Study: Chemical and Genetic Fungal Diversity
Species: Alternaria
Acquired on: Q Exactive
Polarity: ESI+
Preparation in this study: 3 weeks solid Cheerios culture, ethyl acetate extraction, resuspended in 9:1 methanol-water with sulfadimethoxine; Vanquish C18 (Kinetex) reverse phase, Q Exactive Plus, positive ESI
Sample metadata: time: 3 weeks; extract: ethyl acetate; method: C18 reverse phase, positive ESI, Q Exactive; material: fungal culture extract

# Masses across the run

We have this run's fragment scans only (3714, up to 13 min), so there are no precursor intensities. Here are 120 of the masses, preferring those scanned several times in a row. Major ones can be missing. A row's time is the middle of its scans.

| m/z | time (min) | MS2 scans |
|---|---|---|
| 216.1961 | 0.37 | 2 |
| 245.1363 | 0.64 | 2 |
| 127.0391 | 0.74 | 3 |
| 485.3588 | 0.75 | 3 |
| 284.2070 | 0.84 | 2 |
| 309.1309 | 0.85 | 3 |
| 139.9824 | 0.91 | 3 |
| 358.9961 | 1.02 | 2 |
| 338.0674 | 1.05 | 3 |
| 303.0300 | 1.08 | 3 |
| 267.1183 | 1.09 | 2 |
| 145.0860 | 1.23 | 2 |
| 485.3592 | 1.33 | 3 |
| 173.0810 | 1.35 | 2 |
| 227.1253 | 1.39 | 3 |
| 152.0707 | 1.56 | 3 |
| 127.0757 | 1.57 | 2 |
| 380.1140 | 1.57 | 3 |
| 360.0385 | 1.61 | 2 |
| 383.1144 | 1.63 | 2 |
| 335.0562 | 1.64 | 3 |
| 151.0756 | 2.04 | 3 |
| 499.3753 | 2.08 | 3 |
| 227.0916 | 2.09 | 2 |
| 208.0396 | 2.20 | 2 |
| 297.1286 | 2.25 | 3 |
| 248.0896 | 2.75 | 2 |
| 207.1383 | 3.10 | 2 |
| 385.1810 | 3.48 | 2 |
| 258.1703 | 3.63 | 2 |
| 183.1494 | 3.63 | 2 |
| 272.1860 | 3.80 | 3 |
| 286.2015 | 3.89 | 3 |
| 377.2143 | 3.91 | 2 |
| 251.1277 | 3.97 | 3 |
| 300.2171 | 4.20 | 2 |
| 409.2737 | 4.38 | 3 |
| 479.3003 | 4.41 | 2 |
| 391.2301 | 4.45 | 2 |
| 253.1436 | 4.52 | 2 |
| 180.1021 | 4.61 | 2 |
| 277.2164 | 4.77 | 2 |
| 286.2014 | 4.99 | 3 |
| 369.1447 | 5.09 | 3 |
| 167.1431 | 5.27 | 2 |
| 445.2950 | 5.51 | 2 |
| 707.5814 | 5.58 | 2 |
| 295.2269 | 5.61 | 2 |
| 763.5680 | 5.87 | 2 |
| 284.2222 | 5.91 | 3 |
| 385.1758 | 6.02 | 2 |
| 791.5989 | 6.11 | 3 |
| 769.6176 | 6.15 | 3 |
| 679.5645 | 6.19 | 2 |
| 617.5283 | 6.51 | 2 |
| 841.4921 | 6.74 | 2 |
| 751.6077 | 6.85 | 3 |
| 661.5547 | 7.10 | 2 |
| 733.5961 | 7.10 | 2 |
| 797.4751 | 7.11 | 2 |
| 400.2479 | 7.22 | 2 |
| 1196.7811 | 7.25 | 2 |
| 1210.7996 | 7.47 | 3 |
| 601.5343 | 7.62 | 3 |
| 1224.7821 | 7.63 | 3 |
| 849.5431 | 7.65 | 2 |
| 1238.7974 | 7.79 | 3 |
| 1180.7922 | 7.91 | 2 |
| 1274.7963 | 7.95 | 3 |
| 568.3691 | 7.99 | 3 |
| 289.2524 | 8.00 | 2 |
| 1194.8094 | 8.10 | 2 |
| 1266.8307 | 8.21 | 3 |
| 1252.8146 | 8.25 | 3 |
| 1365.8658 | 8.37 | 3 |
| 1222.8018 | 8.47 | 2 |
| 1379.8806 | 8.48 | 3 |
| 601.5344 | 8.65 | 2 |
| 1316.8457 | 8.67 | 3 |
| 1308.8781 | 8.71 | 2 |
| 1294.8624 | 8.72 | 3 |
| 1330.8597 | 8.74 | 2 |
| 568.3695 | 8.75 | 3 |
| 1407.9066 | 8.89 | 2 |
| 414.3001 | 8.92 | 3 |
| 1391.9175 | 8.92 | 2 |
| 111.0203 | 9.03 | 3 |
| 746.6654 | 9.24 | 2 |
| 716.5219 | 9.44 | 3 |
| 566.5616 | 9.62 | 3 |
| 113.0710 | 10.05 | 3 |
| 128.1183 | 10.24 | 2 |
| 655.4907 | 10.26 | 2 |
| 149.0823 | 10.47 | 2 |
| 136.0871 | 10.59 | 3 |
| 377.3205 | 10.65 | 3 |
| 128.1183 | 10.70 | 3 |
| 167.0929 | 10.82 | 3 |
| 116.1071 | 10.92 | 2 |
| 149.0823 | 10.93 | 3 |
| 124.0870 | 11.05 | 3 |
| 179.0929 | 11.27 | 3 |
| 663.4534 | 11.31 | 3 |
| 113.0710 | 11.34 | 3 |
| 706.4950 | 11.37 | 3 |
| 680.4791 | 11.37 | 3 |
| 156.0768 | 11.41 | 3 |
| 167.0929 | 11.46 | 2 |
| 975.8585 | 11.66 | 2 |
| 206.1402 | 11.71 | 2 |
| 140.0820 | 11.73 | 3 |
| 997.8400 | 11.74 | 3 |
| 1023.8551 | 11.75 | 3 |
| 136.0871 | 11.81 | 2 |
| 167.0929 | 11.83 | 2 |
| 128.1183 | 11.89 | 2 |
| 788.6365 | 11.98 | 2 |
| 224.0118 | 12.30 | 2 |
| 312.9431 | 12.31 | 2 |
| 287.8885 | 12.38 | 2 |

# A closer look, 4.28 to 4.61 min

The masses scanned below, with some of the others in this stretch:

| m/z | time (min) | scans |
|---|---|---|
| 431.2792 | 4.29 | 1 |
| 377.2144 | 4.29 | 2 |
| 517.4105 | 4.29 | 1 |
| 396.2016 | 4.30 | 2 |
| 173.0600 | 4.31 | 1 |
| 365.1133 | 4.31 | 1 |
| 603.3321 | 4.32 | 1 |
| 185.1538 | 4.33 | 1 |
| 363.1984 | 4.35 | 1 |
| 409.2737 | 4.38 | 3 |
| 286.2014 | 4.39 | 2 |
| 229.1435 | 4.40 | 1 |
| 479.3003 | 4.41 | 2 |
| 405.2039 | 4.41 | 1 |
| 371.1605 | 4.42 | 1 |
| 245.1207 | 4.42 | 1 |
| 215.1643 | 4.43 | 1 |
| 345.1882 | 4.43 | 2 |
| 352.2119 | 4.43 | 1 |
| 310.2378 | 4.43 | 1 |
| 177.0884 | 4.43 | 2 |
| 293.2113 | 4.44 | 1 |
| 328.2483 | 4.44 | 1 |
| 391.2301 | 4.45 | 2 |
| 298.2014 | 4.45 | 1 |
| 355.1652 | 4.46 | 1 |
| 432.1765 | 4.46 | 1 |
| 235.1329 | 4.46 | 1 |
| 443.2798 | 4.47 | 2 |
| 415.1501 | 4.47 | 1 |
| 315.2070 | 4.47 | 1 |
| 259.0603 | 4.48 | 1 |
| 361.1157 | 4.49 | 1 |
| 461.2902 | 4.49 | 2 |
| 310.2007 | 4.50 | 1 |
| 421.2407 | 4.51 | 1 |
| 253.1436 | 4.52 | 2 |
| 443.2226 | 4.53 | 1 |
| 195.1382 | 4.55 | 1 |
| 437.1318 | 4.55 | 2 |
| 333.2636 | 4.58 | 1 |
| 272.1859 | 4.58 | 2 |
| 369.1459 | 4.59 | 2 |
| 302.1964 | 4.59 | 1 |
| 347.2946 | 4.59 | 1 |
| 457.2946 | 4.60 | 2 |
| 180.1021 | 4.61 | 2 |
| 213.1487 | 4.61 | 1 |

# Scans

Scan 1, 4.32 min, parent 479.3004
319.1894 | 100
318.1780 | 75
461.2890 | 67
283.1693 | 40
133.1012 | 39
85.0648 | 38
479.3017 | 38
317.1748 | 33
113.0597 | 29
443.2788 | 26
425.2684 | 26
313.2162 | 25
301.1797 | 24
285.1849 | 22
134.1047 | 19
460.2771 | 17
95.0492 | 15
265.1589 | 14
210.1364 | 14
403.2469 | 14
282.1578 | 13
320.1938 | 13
Ion C27H43O7+, likely [M+H]+ of C27H42O7; structure open.
Peaks: m/z 85.0648 C5H9O+; m/z 95.0492 C6H7O+; m/z 113.0597 C6H9O2+; m/z 285.1849 C19H25O2+; m/z 301.1797 C19H25O3+; m/z 313.2162 C21H29O2+; m/z 317.1748 C19H25O4+; m/z 319.1894 C19H27O4+; m/z 403.2469 C24H35O5+ (loss of C3H8O2); m/z 425.2684 C27H37O4+ (loss of 3 H2O); m/z 443.2788 C27H39O5+ (loss of 2 H2O); m/z 461.2890 C27H41O6+ (loss of H2O); m/z 479.3017 precursor

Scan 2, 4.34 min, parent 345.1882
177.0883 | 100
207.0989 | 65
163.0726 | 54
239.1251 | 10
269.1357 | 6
Ion formula C13H25N6O5+; adduct and structure open. This ion alone may not settle the call.
Peaks: m/z 163.0726 C6H7N6+; m/z 177.0883 C7H9N6+; m/z 239.1251 C9H15N6O2+; m/z 269.1357 C10H17N6O3+ (loss of C3H8O2)

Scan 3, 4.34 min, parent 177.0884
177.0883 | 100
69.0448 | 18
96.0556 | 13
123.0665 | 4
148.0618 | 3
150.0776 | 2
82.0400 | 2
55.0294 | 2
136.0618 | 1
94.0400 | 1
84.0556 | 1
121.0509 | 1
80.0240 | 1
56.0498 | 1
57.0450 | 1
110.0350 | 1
Ion C7H9N6+, likely [M+H]+ of C7H8N6; structure open.
Peaks: m/z 55.0294 C2H3N2+; m/z 56.0498 C3H6N+; m/z 57.0450 C2H5N2+; m/z 69.0448 C3H5N2+; m/z 80.0240 C3H2N3+ (loss of C4H7N3); m/z 82.0400 C3H4N3+ (loss of C4H5N3); m/z 84.0556 C3H6N3+ (loss of C4H3N3); m/z 94.0400 C4H4N3+ (loss of C3H5N3); m/z 96.0556 C4H6N3+ (loss of C3H3N3); m/z 121.0509 C5H5N4+ (loss of C2H4N2); m/z 123.0665 C5H7N4+ (loss of C2H2N2); m/z 136.0618 C5H6N5+ (loss of C2H3N); m/z 148.0618 C6H6N5+ (loss of CH3N); m/z 150.0776 C6H8N5+ (loss of HCN); m/z 177.0883 precursor

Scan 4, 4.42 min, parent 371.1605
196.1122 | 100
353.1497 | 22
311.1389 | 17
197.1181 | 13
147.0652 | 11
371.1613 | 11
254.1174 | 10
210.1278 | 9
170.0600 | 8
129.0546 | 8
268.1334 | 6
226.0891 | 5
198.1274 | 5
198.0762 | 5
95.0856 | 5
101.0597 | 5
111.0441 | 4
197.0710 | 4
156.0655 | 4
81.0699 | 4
Ion C20H23N2O5+, likely [M+H]+ of C20H22N2O5; structure open.
Peaks: m/z 81.0699 C6H9+; m/z 95.0856 C7H11+; m/z 101.0597 C5H9O2+; m/z 111.0441 C6H7O2+; m/z 129.0546 C6H9O3+; m/z 147.0652 C6H11O4+; m/z 156.0655 C7H10NO3+; m/z 170.0600 C11H8NO+; m/z 196.1122 C14H14N+; m/z 197.0710 C12H9N2O+; m/z 198.0762 C9H12NO4+; m/z 198.1274 C14H16N+; m/z 210.1278 C15H16N+; m/z 254.1174 C16H16NO2+; m/z 268.1334 C17H18NO2+; m/z 311.1389 C18H19N2O3+ (loss of C2H4O2); m/z 353.1497 C20H21N2O4+ (loss of H2O); m/z 371.1613 precursor

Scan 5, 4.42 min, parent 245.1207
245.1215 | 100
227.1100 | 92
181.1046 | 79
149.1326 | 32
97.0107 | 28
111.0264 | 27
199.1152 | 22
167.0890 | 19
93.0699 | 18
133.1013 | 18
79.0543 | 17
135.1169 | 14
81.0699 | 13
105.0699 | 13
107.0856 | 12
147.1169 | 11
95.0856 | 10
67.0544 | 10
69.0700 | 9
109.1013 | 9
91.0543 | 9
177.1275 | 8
Ion formula C12H21O3S+; adduct and structure open.
Peaks: m/z 67.0544 C5H7+; m/z 69.0700 C5H9+; m/z 79.0543 C6H7+; m/z 81.0699 C6H9+; m/z 91.0543 C7H7+; m/z 93.0699 C7H9+; m/z 95.0856 C7H11+; m/z 97.0107 C5H5S+; m/z 105.0699 C8H9+; m/z 107.0856 C8H11+; m/z 109.1013 C8H13+; m/z 111.0264 C6H7S+; m/z 149.1326 C11H17+ (loss of CH4O3S); m/z 167.0890 C10H15S+ (loss of C2H6O3); m/z 177.1275 C12H17O+; m/z 181.1046 C11H17S+ (loss of CH2O2 + H2O); m/z 199.1152 C11H19OS+ (loss of CH2O2); m/z 227.1100 C12H19O2S+ (loss of H2O); m/z 245.1215 precursor

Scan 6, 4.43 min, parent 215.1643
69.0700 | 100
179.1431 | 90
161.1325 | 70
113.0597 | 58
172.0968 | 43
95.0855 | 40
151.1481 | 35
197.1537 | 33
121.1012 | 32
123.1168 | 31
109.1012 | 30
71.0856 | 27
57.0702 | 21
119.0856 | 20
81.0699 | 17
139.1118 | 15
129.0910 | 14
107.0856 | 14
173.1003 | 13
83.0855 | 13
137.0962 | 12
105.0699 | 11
Ion C12H23O3+, likely [M+H]+ of C12H22O3; structure open.
Peaks: m/z 57.0702 C4H9+; m/z 69.0700 C5H9+; m/z 71.0856 C5H11+; m/z 81.0699 C6H9+; m/z 83.0855 C6H11+; m/z 95.0855 C7H11+; m/z 105.0699 C8H9+; m/z 107.0856 C8H11+; m/z 109.1012 C8H13+; m/z 113.0597 C6H9O2+; m/z 119.0856 C9H11+; m/z 129.0910 C7H13O2+ (loss of C5H10O); m/z 137.0962 C9H13O+; m/z 139.1118 C9H15O+ (loss of C3H8O2); m/z 151.1481 C11H19+ (loss of CH2O2 + H2O); m/z 161.1325 C12H17+ (loss of 3 H2O); m/z 179.1431 C12H19O+ (loss of 2 H2O); m/z 197.1537 C12H21O2+ (loss of H2O)

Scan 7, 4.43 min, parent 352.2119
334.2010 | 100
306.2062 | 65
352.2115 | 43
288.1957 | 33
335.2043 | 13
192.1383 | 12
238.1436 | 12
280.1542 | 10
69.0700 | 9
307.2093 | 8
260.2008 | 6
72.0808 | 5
Ion C19H30NO5+, likely [M+H]+ of C19H29NO5; structure open.
Peaks: m/z 69.0700 C5H9+; m/z 72.0808 C4H10N+; m/z 192.1383 C12H18NO+; m/z 238.1436 C13H20NO3+; m/z 260.2008 C17H26NO+ (loss of C2H4O4); m/z 280.1542 C15H22NO4+ (loss of C4H8O); m/z 288.1957 C18H26NO2+ (loss of CH2O2 + H2O); m/z 306.2062 C18H28NO3+ (loss of CH2O2); m/z 334.2010 C19H28NO4+ (loss of H2O); m/z 352.2115 precursor

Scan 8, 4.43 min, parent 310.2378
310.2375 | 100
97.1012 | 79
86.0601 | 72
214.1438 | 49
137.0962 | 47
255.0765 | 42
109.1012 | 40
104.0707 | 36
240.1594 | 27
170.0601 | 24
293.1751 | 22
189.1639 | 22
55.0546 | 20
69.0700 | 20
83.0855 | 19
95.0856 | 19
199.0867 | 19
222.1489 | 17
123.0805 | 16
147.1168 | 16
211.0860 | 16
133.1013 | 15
Ion formula C18H32NO3+; adduct and structure open.
Peaks: m/z 55.0546 C4H7+; m/z 69.0700 C5H9+; m/z 83.0855 C6H11+; m/z 86.0601 C4H8NO+; m/z 95.0856 C7H11+; m/z 97.1012 C7H13+; m/z 104.0707 C4H10NO2+; m/z 109.1012 C8H13+; m/z 123.0805 C8H11O+; m/z 137.0962 C9H13O+; m/z 189.1639 C14H21+; m/z 214.1438 C11H20NO3+ (loss of C7H12); m/z 222.1489 C13H20NO2+ (loss of C5H12O); m/z 240.1594 C13H22NO3+ (loss of C5H10); m/z 310.2375 precursor

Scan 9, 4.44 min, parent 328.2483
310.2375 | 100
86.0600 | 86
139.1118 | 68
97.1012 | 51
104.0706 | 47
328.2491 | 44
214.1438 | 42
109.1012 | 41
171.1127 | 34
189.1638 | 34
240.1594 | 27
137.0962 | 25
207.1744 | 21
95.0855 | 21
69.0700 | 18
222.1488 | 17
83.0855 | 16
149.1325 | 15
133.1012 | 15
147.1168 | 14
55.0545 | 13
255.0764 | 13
Ion C18H34NO4+, likely [M+H]+ of C18H33NO4; structure open.
Peaks: m/z 55.0545 C4H7+; m/z 69.0700 C5H9+; m/z 83.0855 C6H11+; m/z 86.0600 C4H8NO+; m/z 95.0855 C7H11+; m/z 97.1012 C7H13+; m/z 104.0706 C4H10NO2+; m/z 109.1012 C8H13+; m/z 137.0962 C9H13O+; m/z 139.1118 C9H15O+; m/z 149.1325 C11H17+; m/z 207.1744 C14H23O+; m/z 214.1438 C11H20NO3+; m/z 240.1594 C13H22NO3+ (loss of C5H12O); m/z 310.2375 C18H32NO3+ (loss of H2O); m/z 328.2491 precursor

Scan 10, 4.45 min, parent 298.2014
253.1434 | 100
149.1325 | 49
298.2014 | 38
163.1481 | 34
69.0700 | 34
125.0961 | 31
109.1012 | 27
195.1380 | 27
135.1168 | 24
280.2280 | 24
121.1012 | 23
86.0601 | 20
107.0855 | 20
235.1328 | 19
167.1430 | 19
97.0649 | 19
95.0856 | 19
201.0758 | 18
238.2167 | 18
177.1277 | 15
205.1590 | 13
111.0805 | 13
Ion formula C16H28NO4+; adduct and structure open.
Peaks: m/z 69.0700 C5H9+; m/z 95.0856 C7H11+; m/z 97.0649 C6H9O+; m/z 107.0855 C8H11+; m/z 109.1012 C8H13+; m/z 111.0805 C7H11O+; m/z 125.0961 C8H13O+; m/z 149.1325 C11H17+; m/z 163.1481 C12H19+; m/z 167.1430 C11H19O+; m/z 177.1277 C12H17O+; m/z 195.1380 C12H19O2+; m/z 205.1590 C14H21O+ (loss of C2H7NO3); m/z 235.1328 C14H19O3+; m/z 253.1434 C14H21O4+ (loss of C2H7N); m/z 298.2014 precursor

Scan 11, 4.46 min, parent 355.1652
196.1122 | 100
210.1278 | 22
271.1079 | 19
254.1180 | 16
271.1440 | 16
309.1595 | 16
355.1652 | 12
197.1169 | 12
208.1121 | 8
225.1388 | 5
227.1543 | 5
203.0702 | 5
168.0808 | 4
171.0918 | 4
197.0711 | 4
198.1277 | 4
Ion C20H23N2O4+, likely [M+H]+ of C20H22N2O4; structure open.
Peaks: m/z 168.0808 C12H10N+; m/z 171.0918 C11H11N2+; m/z 196.1122 C14H14N+; m/z 197.0711 C12H9N2O+; m/z 198.1277 C14H16N+; m/z 203.0702 C12H11O3+; m/z 208.1121 C15H14N+; m/z 210.1278 C15H16N+; m/z 225.1388 C15H17N2+; m/z 227.1543 C15H19N2+; m/z 254.1180 C16H16NO2+; m/z 271.1079 C15H15N2O3+ (loss of C5H8O); m/z 271.1440 C16H19N2O2+ (loss of C4H4O2); m/z 309.1595 C19H21N2O2+ (loss of CH2O2); m/z 355.1652 precursor

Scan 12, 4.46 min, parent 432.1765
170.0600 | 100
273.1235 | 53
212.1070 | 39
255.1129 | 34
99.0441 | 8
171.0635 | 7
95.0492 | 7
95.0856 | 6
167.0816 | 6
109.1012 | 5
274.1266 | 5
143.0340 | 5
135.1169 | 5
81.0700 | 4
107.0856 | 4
Best ion formula, uncertain: C21H26N3O7+.
Peaks: m/z 81.0700 C6H9+; m/z 95.0492 C6H7O+; m/z 95.0856 C7H11+; m/z 99.0441 C5H7O2+; m/z 107.0856 C8H11+; m/z 109.1012 C8H13+; m/z 143.0340 C6H7O4+; m/z 167.0816 C8H11N2O2+; m/z 170.0600 C11H8NO+; m/z 212.1070 C14H14NO+; m/z 255.1129 C15H15N2O2+; m/z 273.1235 C15H17N2O3+

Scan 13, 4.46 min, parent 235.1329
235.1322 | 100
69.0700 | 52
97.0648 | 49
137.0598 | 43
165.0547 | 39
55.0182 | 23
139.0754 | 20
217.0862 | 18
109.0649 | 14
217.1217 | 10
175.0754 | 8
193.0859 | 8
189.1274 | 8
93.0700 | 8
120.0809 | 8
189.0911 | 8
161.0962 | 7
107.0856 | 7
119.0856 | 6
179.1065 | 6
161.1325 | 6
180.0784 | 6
Precursor ion composition C14H19O3+; no structure assigned.
Peaks: m/z 55.0182 C3H3O+; m/z 69.0700 C5H9+; m/z 93.0700 C7H9+; m/z 97.0648 C6H9O+; m/z 107.0856 C8H11+; m/z 109.0649 C7H9O+; m/z 119.0856 C9H11+; m/z 137.0598 C8H9O2+ (loss of C6H10O); m/z 139.0754 C8H11O2+ (loss of C6H8O); m/z 161.0962 C11H13O+ (loss of C3H6O2); m/z 161.1325 C12H17+ (loss of C2H2O3); m/z 165.0547 C9H9O3+ (loss of C5H10); m/z 175.0754 C11H11O2+ (loss of C3H8O); m/z 179.1065 C11H15O2+ (loss of C3H4O); m/z 180.0784 C10H12O3+•; m/z 189.0911 C12H13O2+ (loss of C2H6O); m/z 189.1274 C13H17O+ (loss of CH2O2); m/z 193.0859 C11H13O3+ (loss of C3H6); m/z 217.1217 C14H17O2+ (loss of H2O); m/z 235.1322 precursor

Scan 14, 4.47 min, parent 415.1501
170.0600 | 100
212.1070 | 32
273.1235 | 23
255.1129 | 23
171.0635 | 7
Ion C21H23N2O7+, likely [M+H]+ of C21H22N2O7; structure open.
Peaks: m/z 170.0600 C11H8NO+; m/z 212.1070 C14H14NO+; m/z 255.1129 C15H15N2O2+; m/z 273.1235 C15H17N2O3+

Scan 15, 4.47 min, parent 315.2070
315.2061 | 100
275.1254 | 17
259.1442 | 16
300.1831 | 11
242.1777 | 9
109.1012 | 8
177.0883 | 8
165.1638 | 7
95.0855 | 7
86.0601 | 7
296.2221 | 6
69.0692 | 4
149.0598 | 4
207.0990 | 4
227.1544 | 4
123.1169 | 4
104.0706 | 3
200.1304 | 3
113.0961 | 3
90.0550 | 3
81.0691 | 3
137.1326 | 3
Ion formula C19H27N2O2+; adduct and structure open. A better scan would help confirm this.
Peaks: m/z 69.0692 C5H9+; m/z 81.0691 C6H9+; m/z 86.0601 C4H8NO+; m/z 90.0550 C3H8NO2+; m/z 95.0855 C7H11+; m/z 104.0706 C4H10NO2+; m/z 109.1012 C8H13+; m/z 113.0961 C7H13O+; m/z 137.1326 C10H17+; m/z 149.0598 C9H9O2+; m/z 165.1638 C12H21+; m/z 200.1304 C13H16N2+•; m/z 227.1544 C15H19N2+ (loss of C4H8O2); m/z 242.1777 C16H22N2+•; m/z 259.1442 C15H19N2O2+ (loss of C4H8); m/z 300.1831 C18H24N2O2+•; m/z 315.2061 precursor

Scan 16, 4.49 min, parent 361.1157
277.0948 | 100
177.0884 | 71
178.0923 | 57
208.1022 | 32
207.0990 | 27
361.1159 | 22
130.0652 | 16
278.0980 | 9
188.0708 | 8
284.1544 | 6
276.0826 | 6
Best ion formula, uncertain: C19H18N2NaO4+. This ion alone may not settle the call.

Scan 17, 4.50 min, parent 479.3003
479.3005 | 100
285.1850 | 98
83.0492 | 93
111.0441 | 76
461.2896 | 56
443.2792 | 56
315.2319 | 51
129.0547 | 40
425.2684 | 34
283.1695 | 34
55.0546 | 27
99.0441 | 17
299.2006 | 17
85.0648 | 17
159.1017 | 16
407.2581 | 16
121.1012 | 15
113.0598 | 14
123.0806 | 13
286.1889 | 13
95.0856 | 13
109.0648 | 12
Ion formula C27H43O7+; adduct and structure open. Likely class: Steroids and steroid derivatives.
Peaks: m/z 55.0546 C4H7+; m/z 83.0492 C5H7O+; m/z 85.0648 C5H9O+; m/z 95.0856 C7H11+; m/z 99.0441 C5H7O2+; m/z 109.0648 C7H9O+; m/z 111.0441 C6H7O2+; m/z 113.0598 C6H9O2+; m/z 123.0806 C8H11O+; m/z 129.0547 C6H9O3+; m/z 159.1017 C8H15O3+; m/z 285.1850 C19H25O2+; m/z 299.2006 C20H27O2+; m/z 315.2319 C21H31O2+; m/z 407.2581 C27H35O3+; m/z 425.2684 C27H37O4+ (loss of 3 H2O); m/z 443.2792 C27H39O5+ (loss of 2 H2O); m/z 461.2896 C27H41O6+ (loss of H2O); m/z 479.3005 precursor

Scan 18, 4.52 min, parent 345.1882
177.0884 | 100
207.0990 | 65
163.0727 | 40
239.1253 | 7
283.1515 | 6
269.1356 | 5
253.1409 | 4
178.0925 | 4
Best ion formula, uncertain: C13H25N6O5+. This ion alone may not settle the call.
Peaks: m/z 163.0727 C6H7N6+; m/z 177.0884 C7H9N6+; m/z 239.1253 C9H15N6O2+; m/z 253.1409 C10H17N6O2+ (loss of C3H8O3); m/z 269.1356 C10H17N6O3+ (loss of C3H8O2); m/z 283.1515 C11H19N6O3+ (loss of C2H6O2)

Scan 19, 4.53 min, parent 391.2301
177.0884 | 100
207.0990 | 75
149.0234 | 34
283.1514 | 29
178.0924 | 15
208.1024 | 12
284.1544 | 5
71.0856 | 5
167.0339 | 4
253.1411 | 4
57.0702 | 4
Best structure, with high confidence: Hexa(methoxymethyl)melamine, COCN(COC)c1nc(N(COC)COC)nc(N(COC)COC)n1 (C15H30N6O6, [M+H]+). Likely class: Organonitrogen compounds.
Peaks: m/z 57.0702 C4H9+; m/z 71.0856 C5H11+; m/z 149.0234 C8H5O3+; m/z 167.0339 C8H7O4+; m/z 177.0884 C7H9N6+; m/z 207.0990 C8H11N6O+
Ranked candidates for C15H30N6O6 [M+H]+: 0.90 Hexa(methoxymethyl)melamine, COCN(COC)c1nc(N(COC)COC)nc(N(COC)COC)n1; 0.10 none of these

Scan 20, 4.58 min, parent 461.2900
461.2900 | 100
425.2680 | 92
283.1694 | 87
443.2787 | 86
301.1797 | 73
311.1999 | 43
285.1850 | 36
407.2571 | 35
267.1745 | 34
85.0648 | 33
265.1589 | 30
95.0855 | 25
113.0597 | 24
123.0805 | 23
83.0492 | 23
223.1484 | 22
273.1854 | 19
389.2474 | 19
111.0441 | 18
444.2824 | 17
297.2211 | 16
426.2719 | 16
Ion formula C27H41O6+; adduct and structure open.
Peaks: m/z 83.0492 C5H7O+; m/z 85.0648 C5H9O+; m/z 95.0855 C7H11+; m/z 111.0441 C6H7O2+; m/z 113.0597 C6H9O2+; m/z 123.0805 C8H11O+; m/z 223.1484 C17H19+; m/z 267.1745 C19H23O+; m/z 273.1854 C18H25O2+; m/z 283.1694 C19H23O2+; m/z 285.1850 C19H25O2+; m/z 297.2211 C21H29O+; m/z 301.1797 C19H25O3+; m/z 311.1999 C21H27O2+; m/z 389.2474 C27H33O2+; m/z 407.2571 C27H35O3+ (loss of 3 H2O); m/z 425.2680 C27H37O4+ (loss of 2 H2O); m/z 443.2787 C27H39O5+ (loss of H2O); m/z 461.2900 precursor

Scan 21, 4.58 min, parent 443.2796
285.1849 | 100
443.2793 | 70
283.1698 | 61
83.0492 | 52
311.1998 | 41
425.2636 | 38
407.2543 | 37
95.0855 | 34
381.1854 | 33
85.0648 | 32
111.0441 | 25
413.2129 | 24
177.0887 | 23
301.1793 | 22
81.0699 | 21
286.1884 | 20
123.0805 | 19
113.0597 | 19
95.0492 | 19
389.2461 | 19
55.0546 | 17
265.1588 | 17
This mass peaks at the same time as that of scan 1, and together they fit one molecule, C27H42O7, as [M+H]+ there and [M+H-2H2O]+ here. The ion is then C27H39O5+.
Peaks: m/z 55.0546 C4H7+; m/z 81.0699 C6H9+; m/z 83.0492 C5H7O+; m/z 85.0648 C5H9O+; m/z 95.0492 C6H7O+; m/z 95.0855 C7H11+; m/z 111.0441 C6H7O2+; m/z 113.0597 C6H9O2+; m/z 123.0805 C8H11O+; m/z 265.1588 C19H21O+; m/z 283.1698 C19H23O2+; m/z 285.1849 C19H25O2+; m/z 301.1793 C19H25O3+; m/z 311.1998 C21H27O2+; m/z 443.2793 precursor

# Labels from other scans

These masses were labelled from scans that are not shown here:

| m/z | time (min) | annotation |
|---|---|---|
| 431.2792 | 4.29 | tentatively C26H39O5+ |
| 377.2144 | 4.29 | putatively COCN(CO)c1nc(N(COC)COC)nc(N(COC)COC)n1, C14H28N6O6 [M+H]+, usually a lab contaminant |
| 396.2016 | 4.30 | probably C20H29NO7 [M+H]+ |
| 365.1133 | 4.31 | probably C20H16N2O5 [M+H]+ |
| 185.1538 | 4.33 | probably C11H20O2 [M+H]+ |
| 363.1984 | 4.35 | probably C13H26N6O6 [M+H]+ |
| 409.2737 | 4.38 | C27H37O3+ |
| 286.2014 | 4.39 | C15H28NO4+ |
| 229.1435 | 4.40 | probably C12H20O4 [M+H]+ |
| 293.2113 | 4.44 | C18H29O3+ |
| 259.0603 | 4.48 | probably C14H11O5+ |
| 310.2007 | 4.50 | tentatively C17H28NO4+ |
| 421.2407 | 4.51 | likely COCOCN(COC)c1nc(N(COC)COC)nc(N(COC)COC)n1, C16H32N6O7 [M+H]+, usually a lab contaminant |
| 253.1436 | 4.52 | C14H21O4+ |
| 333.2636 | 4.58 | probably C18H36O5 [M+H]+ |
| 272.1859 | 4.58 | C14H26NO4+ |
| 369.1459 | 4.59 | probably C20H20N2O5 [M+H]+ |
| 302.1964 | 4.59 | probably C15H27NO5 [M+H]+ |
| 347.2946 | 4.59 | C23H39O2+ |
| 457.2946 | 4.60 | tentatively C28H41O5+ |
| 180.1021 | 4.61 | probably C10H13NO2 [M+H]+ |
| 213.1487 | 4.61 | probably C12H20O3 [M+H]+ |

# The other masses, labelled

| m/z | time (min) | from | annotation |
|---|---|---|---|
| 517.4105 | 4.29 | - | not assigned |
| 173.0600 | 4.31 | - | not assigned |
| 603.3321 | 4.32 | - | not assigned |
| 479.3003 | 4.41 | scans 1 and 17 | probably C27H42O7 [M+H]+ |
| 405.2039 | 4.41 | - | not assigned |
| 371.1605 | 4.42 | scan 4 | probably C20H22N2O5 [M+H]+ |
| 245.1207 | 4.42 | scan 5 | C12H21O3S+ |
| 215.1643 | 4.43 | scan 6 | probably C12H22O3 [M+H]+ |
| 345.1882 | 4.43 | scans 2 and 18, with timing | probably [M+H-H2O]+ of the molecule that gives 363.1984 (C13H26N6O6) |
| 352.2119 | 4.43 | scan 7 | probably C19H29NO5 [M+H]+ |
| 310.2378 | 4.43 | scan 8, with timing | probably [M+H-H2O]+ of the molecule that gives 328.2483 (C18H33NO4) |
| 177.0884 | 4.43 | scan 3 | probably C7H8N6 [M+H]+ |
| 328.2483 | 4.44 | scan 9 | probably C18H33NO4 [M+H]+ |
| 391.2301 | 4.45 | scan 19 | Hexa(methoxymethyl)melamine, C15H30N6O6 [M+H]+, usually a lab contaminant |
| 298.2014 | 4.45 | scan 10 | C16H28NO4+ |
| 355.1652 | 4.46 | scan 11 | probably C20H22N2O4 [M+H]+ |
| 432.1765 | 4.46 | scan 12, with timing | probably [M+NH4]+ of the molecule that gives 415.1501 (C21H22N2O7) |
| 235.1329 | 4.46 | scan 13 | C14H19O3+ |
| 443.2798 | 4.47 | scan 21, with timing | probably [M+H-2H2O]+ of the molecule that gives 479.3003 (C27H42O7) |
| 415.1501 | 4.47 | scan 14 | probably C21H22N2O7 [M+H]+ |
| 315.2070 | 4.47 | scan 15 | probably C19H27N2O2+ |
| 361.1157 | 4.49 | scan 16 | tentatively C19H18N2NaO4+ |
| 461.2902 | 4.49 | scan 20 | C27H41O6+ |
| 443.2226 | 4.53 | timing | probably [M+Na]+ of the molecule that gives 421.2407 (likely COCOCN(COC)c1nc(N(COC)COC)nc(N(COC)COC)n1), usually a lab contaminant |
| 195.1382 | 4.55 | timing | probably [M+H-H2O]+ of the molecule that gives 213.1487 (C12H20O3) |
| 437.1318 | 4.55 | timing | probably [M+Na]+ of the molecule that gives 415.1501 (C21H22N2O7) |

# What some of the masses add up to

- At 4.35 min, 2 masses probably come from one molecule, C13H26N6O6: 363.1984 [M+H]+ and 345.1882 [M+H-H2O]+.
- At 4.41 min, 2 masses probably come from one molecule, C27H42O7: 479.3003 [M+H]+ and 443.2798 [M+H-2H2O]+.
- At 4.44 min, 2 masses probably come from one molecule, C18H33NO4: 328.2483 [M+H]+ and 310.2378 [M+H-H2O]+.
- At 4.47 min, 3 masses probably come from one molecule, C21H22N2O7: 415.1501 [M+H]+, 437.1318 [M+Na]+ and 432.1765 [M+NH4]+.
- At 4.51 min, 2 masses probably come from one molecule, likely COCOCN(COC)c1nc(N(COC)COC)nc(N(COC)COC)n1 (C16H32N6O7), usually a lab contaminant: 421.2407 [M+H]+ and 443.2226 [M+Na]+.
- At 4.61 min, 2 masses probably come from one molecule, C12H20O3: 213.1487 [M+H]+ and 195.1382 [M+H-H2O]+.